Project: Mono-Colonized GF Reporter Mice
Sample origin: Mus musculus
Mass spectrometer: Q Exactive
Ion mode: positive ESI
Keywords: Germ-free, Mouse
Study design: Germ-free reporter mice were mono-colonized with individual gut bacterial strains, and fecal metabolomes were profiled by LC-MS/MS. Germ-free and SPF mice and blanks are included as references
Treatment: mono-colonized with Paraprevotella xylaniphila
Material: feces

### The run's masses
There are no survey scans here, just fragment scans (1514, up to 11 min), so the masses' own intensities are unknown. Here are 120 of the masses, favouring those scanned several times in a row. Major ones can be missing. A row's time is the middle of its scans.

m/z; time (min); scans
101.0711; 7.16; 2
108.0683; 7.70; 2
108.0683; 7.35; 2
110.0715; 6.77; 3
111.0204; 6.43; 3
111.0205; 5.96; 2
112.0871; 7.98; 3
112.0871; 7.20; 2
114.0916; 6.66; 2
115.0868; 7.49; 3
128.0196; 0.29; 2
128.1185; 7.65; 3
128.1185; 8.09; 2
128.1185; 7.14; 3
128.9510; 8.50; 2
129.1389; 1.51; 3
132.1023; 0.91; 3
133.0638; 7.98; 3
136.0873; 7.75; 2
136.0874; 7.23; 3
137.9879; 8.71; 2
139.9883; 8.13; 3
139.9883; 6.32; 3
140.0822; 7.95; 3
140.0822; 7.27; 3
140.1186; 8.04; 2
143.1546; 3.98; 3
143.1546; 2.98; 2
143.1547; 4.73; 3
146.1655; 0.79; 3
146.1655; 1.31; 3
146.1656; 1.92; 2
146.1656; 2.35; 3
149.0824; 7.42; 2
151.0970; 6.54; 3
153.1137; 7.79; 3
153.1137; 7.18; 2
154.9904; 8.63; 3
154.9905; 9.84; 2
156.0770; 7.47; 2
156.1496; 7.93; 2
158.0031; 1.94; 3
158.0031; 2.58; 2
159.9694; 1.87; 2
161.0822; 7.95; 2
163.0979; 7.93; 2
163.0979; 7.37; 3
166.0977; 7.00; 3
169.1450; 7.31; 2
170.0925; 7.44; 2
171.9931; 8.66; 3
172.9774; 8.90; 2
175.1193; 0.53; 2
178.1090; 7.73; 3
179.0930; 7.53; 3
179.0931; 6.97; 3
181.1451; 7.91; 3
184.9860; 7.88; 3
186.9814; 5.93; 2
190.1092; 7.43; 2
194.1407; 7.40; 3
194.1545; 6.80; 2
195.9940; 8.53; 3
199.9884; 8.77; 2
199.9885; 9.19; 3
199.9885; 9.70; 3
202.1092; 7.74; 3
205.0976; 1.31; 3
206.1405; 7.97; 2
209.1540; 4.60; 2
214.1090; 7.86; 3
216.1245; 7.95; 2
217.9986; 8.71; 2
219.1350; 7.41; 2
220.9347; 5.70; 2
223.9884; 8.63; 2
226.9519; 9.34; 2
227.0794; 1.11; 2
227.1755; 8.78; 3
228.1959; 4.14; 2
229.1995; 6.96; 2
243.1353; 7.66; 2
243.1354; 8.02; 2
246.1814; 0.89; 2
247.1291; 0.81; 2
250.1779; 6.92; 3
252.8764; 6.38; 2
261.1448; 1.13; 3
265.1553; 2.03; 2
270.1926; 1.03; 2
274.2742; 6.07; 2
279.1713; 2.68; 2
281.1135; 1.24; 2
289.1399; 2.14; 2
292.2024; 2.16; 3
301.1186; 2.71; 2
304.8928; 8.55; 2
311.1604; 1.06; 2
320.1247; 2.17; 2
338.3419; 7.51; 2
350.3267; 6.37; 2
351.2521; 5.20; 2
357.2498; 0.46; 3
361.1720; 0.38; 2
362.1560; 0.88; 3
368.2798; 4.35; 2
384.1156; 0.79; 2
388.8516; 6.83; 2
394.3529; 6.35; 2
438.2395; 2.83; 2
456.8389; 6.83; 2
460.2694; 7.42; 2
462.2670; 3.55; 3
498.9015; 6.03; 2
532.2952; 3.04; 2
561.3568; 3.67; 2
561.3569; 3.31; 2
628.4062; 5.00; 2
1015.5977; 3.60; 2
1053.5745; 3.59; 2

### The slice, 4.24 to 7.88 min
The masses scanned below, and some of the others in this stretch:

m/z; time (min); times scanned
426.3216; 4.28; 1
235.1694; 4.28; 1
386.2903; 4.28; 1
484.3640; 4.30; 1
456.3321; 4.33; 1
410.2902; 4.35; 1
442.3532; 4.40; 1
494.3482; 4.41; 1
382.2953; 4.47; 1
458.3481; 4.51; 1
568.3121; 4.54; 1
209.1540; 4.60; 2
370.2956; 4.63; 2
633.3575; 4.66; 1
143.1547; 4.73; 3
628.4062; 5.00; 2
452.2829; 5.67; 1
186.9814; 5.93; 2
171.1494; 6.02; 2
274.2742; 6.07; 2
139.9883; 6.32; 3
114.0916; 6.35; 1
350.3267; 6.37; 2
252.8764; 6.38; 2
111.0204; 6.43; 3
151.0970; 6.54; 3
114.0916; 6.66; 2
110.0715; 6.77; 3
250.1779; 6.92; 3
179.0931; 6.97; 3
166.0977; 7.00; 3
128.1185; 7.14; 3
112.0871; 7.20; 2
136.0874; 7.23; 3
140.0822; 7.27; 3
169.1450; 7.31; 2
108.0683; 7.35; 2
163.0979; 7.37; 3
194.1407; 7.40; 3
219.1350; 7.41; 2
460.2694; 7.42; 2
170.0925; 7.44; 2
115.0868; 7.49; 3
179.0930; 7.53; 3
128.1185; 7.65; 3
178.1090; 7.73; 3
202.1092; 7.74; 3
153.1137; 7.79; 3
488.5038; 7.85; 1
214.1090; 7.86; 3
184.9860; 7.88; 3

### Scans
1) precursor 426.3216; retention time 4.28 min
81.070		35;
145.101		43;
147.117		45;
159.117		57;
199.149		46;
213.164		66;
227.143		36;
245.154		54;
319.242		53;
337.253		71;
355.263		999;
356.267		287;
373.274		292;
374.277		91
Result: Neutral formula C24H40O5 ([M+NH4]+); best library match cholic acid, SMILES C12CC(O)C3(C)C(C(C)CCC(=O)O)CCC3C1C(O)CC1CC(O)CCC12C. (Lipids and lipid-like molecules / Steroids and steroid derivatives).
Peaks:
  81.070 = C6H9+
  145.101 = C11H13+
  147.117 = C11H15+
  159.117 = C12H15+
  199.149 = C15H19+
  213.164 = C16H21+
  227.143 = C16H19O+
  337.253 = C24H33O+
  355.263 = C24H35O2+
  373.274 = C24H37O3+ (2 H2O + NH3 lost)

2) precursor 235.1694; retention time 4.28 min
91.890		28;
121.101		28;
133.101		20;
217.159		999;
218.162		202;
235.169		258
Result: Composition C15H23O2+; not identified further. Estimated probability 1.00.
Peaks:
  217.159 = C15H21O+ (H2O lost)
  235.169 = precursor

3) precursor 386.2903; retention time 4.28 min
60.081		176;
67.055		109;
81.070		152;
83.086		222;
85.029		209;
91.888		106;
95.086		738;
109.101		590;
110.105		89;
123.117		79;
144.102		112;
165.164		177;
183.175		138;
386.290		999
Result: Composition C21H40NO5+; not identified further. Estimated probability 1.00.
Peaks:
  60.081 = C3H10N+
  67.055 = C5H7+
  81.070 = C6H9+
  83.086 = C6H11+
  85.029 = C4H5O2+
  95.086 = C7H11+
  109.101 = C8H13+
  123.117 = C9H15+
  144.102 = C7H14NO2+
  165.164 = C12H21+
  183.175 = C12H23O+
  386.290 = precursor

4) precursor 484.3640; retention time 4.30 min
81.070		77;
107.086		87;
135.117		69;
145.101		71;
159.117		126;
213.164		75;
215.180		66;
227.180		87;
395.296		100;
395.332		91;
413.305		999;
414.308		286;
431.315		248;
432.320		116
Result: C27H50NO6+; most likely C27H46O6 as [M+NH4]+. No structure assigned. Estimated probability 0.93. Likely class: Steroids and steroid derivatives.
Structure candidates for C27H46O6 [M+NH4]+, most likely first:
  CC(CCC(O)C(C)C(=O)O)C1CCC2C3C(O)CC4CC(O)CCC4(C)C3CC(O)C12C 0.13
  CC(CCCC(C)(O)C(=O)O)C1CCC2C3C(O)CC4CC(O)CCC4(C)C3CC(O)C12C 0.11
  CC(CCC(O)C(C)C(=O)O)C1C(O)CC2C3C(O)CC4CC(O)CCC4(C)C3CCC21C 0.03
  other 0.73
Peaks:
  81.070 = C6H9+
  107.086 = C8H11+
  135.117 = C10H15+
  145.101 = C11H13+
  159.117 = C12H15+
  213.164 = C16H21+
  215.180 = C16H23+
  227.180 = C17H23+
  395.296 = C27H39O2+
  413.305 = C27H41O3+
  431.315 = C27H43O4+ (2 H2O + NH3 lost)

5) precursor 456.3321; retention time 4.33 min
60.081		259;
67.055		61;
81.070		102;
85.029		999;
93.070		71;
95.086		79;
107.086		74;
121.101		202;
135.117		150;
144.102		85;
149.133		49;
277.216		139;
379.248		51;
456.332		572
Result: Lipid: CAR 18:2;O2 (C25H45NO6, [M+H]+).
Peaks:
  60.081 = C3H10N+
  67.055 = C5H7+
  81.070 = C6H9+
  85.029 = C4H5O2+
  93.070 = C7H9+
  95.086 = C7H11+
  107.086 = C8H11+
  121.101 = C9H13+
  135.117 = C10H15+
  144.102 = C7H14NO2+
  149.133 = C11H17+
  277.216 = C18H29O2+ (C7H17NO4 lost)
  379.248 = C22H35O5+
  456.332 = precursor

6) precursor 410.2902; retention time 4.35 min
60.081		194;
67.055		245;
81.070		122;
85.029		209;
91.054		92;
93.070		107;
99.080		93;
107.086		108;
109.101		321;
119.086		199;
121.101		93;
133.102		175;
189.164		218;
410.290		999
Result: CAR 16:3;O, C23H39NO5, [M+H]+; acylcarnitine by its class-specific fragments. Only the carbons, unsaturation and extra oxygens of the chain are known.
Peaks:
  60.081 = C3H10N+
  67.055 = C5H7+
  81.070 = C6H9+
  85.029 = C4H5O2+
  91.054 = C7H7+
  93.070 = C7H9+
  99.080 = C6H11O+
  107.086 = C8H11+
  109.101 = C8H13+
  119.086 = C9H11+
  121.101 = C9H13+
  133.102 = C10H13+
  189.164 = C14H21+
  410.290 = precursor

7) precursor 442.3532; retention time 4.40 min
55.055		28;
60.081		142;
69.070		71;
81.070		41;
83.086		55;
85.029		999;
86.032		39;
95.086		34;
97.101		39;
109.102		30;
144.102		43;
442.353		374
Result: Fragments are those of a acylcarnitine. Mass fits CAR 18:1;O, C25H47NO5, as [M+H]+.
Peaks:
  60.081 = C3H10N+
  69.070 = C5H9+
  81.070 = C6H9+
  83.086 = C6H11+
  85.029 = C4H5O2+
  144.102 = C7H14NO2+
  442.353 = precursor

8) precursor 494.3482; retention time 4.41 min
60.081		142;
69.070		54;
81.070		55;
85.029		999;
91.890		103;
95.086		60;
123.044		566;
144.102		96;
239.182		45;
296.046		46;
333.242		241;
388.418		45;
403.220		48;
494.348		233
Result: acylcarnitine; CAR 21:4;O2; C28H47NO6; [M+H]+.
Peaks:
  60.081 = C3H10N+
  69.070 = C5H9+
  81.070 = C6H9+
  85.029 = C4H5O2+
  95.086 = C7H11+
  123.044 = C7H7O2+
  144.102 = C7H14NO2+
  333.242 = C21H33O3+ (C7H15NO3 lost)
  494.348 = precursor

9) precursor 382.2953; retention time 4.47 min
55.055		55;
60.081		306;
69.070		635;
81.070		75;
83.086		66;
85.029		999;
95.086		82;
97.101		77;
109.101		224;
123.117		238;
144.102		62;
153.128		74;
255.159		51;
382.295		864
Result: Composition C22H40NO4+; not identified further. Estimated probability 1.00.
Peaks:
  55.055 = C4H7+
  60.081 = C3H10N+
  69.070 = C5H9+
  81.070 = C6H9+
  83.086 = C6H11+
  85.029 = C4H5O2+
  95.086 = C7H11+
  97.101 = C7H13+
  109.101 = C8H13+
  123.117 = C9H15+
  144.102 = C7H14NO2+
  153.128 = C10H17O+
  255.159 = C14H23O4+ (C8H17N lost)
  382.295 = precursor

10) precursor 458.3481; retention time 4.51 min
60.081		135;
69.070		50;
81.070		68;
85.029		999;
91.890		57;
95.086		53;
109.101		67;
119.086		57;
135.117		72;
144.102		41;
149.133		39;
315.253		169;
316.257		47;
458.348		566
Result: acylcarnitine; CAR 18:1;O2; C25H47NO6; [M+H]+.
Peaks:
  60.081 = C3H10N+
  69.070 = C5H9+
  81.070 = C6H9+
  85.029 = C4H5O2+
  95.086 = C7H11+
  109.101 = C8H13+
  119.086 = C9H11+
  135.117 = C10H15+
  144.102 = C7H14NO2+
  315.253 = C18H35O4+ (C7H13NO2 lost)
  458.348 = precursor

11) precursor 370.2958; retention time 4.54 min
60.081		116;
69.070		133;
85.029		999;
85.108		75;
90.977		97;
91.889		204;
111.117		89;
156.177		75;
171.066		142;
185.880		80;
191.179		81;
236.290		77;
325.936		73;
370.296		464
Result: Composition C21H40NO4+; not identified further. Estimated probability 0.98.
Peaks:
  60.081 = C3H10N+
  69.070 = C5H9+
  85.029 = C4H5O2+
  111.117 = C8H15+
  171.066 = C8H11O4+ (C13H29N lost)
  191.179 = C14H23+ (C7H17NO4 lost)
  370.296 = precursor

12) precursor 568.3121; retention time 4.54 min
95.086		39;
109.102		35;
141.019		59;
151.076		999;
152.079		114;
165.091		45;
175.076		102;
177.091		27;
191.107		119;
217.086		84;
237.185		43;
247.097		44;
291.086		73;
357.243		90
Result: C29H46NO10+; most likely C29H42O10 as [M+NH4]+. No structure assigned. Estimated probability 0.98.
Peaks:
  141.019 = C6H5O4+
  151.076 = C9H11O2+
  165.091 = C10H13O2+
  175.076 = C11H11O2+
  191.107 = C12H15O2+
  217.086 = C13H13O3+
  237.185 = C15H25O2+
  247.097 = C14H15O4+
  291.086 = C15H15O6+
  357.243 = C23H33O3+

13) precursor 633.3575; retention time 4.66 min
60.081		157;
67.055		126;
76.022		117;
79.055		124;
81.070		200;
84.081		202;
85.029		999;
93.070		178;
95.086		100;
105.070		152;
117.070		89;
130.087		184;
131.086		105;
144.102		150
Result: By mass alone: 144.102 C7H14NO2+, 131.086 C10H11+, 130.087 C6H12NO2+, 117.070 C9H9+, 105.070 C8H9+, 95.086 C7H11+, 93.070 C7H9+, 85.029 C4H5O2+, 84.081 C5H10N+, 81.070 C6H9+, 79.055 C6H7+, 67.055 C5H7+, 60.081 C3H10N+. Possible markers: 85.029 (the acylcarnitine marker), 84.081 (lysine or pipecolate immonium). Formula candidates: C34H53N2O7S+, score 0.10. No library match.

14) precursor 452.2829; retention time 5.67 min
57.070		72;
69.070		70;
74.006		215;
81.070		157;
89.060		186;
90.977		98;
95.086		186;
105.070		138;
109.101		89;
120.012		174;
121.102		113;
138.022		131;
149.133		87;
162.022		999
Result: C25H42NO4S+; most likely C25H41NO4S as [M+H]+. No structure assigned. Estimated probability 0.70.
Structure candidates for C25H41NO4S [M+H]+, most likely first:
  CC(=O)NC(CS(=O)CC=C(C)CCC=C(C)CCC=C(C)CCC=C(C)C)C(=O)O 0.52
  other 0.48
Peaks:
  57.070 = C4H9+
  69.070 = C5H9+
  74.006 = C2H4NS+
  81.070 = C6H9+
  95.086 = C7H11+
  105.070 = C8H9+
  109.101 = C8H13+
  120.012 = C3H6NO2S+
  121.102 = C9H13+
  138.022 = C3H8NO3S+
  149.133 = C11H17+
  162.022 = C5H8NO3S+

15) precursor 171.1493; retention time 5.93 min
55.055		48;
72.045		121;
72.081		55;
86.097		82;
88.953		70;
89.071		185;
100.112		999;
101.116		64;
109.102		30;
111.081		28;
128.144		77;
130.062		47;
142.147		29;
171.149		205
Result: C9H19N2O+; most likely C9H18N2O as [M+H]+. No structure assigned. Estimated probability 0.93.
Structure candidates for C9H18N2O [M+H]+, most likely first:
  3-amino-N-cyclohexylpropanamide, NCCC(=O)NC1CCCCC1 0.04
  1-Cyclohexyl-3-ethylurea, CCNC(=O)NC1CCCCC1 0.04
  2-amino-N-cyclohexylpropanamide, CC(N)C(=O)NC1CCCCC1 0.03
  other 0.89
Peaks:
  55.055 = C4H7+ (C5H12N2O lost)
  72.045 = C3H6NO+ (C6H13N lost)
  72.081 = C4H10N+ (C5H9NO lost)
  86.097 = C5H12N+ (C4H7NO lost)
  89.071 = C3H9N2O+ (C6H10 lost)
  100.112 = C6H14N+ (C3H5NO lost)
  128.144 = C8H18N+ (HNCO lost)
  171.149 = precursor

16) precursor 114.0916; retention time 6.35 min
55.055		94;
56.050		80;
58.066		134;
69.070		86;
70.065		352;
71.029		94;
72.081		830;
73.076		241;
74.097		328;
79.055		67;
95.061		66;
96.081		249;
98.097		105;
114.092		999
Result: Composition C6H12NO+; not identified further. Estimated probability 0.96.
Peaks:
  55.055 = C4H7+ (C2H5NO lost)
  56.050 = C3H6N+ (C3H6O lost)
  58.066 = C3H8N+ (C3H4O lost)
  69.070 = C5H9+ (CH3NO lost)
  70.065 = C4H8N+ (C2H4O lost)
  72.081 = C4H10N+ (C2H2O lost)
  79.055 = C6H7+ (H2O + NH3 lost)
  96.081 = C6H10N+ (H2O lost)
  114.092 = precursor

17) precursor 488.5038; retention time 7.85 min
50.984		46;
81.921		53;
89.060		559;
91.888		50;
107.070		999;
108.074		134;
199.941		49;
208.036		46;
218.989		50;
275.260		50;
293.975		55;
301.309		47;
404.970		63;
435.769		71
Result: By mass alone: 107.070 C4H11O3+, 89.060 C4H9O2+. Possible markers: 89.060 (polyethylene glycol unit). No formula scored well. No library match.

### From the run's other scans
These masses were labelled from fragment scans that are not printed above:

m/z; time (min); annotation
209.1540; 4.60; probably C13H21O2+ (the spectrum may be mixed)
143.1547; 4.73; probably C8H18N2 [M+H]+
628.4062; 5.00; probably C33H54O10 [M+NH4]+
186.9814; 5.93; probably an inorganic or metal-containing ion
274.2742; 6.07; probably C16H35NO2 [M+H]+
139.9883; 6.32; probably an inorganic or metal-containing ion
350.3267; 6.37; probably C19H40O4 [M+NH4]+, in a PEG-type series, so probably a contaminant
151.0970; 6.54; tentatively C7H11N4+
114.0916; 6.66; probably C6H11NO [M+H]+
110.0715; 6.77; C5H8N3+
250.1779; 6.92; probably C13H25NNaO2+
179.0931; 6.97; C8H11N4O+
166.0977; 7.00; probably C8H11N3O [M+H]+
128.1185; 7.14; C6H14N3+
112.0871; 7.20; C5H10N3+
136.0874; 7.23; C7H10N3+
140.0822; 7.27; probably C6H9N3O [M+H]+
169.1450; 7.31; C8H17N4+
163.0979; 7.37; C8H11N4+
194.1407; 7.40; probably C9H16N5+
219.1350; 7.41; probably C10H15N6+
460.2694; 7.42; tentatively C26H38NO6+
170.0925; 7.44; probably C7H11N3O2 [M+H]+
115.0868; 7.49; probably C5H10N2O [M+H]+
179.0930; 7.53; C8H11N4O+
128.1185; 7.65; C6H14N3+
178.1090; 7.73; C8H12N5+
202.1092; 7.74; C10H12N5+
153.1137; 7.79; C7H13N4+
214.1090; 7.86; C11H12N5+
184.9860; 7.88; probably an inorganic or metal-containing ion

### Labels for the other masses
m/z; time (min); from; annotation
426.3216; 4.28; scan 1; putatively cholic acid, C24H40O5 [M+NH4]+
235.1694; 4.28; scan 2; C15H23O2+
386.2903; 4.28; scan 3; C21H40NO5+
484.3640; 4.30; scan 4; probably C27H46O6 [M+NH4]+
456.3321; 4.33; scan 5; CAR 18:2;O2, C25H45NO6 [M+H]+
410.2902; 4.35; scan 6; CAR 16:3;O, C23H39NO5 [M+H]+
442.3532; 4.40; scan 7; CAR 18:1;O, C25H47NO5 [M+H]+
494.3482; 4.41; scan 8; CAR 21:4;O2, C28H47NO6 [M+H]+
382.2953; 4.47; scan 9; C22H40NO4+
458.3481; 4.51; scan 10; CAR 18:1;O2, C25H47NO6 [M+H]+
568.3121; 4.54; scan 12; probably C29H42O10 [M+NH4]+
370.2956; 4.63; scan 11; C21H40NO4+
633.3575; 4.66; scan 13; unlabelled
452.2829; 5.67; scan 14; probably C25H41NO4S [M+H]+
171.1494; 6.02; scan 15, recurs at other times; probably C9H18N2O [M+H]+ (perhaps background, or a peak's tail)
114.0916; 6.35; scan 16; C6H12NO+
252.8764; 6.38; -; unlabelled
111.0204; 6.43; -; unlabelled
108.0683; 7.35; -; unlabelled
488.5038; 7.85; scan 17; unlabelled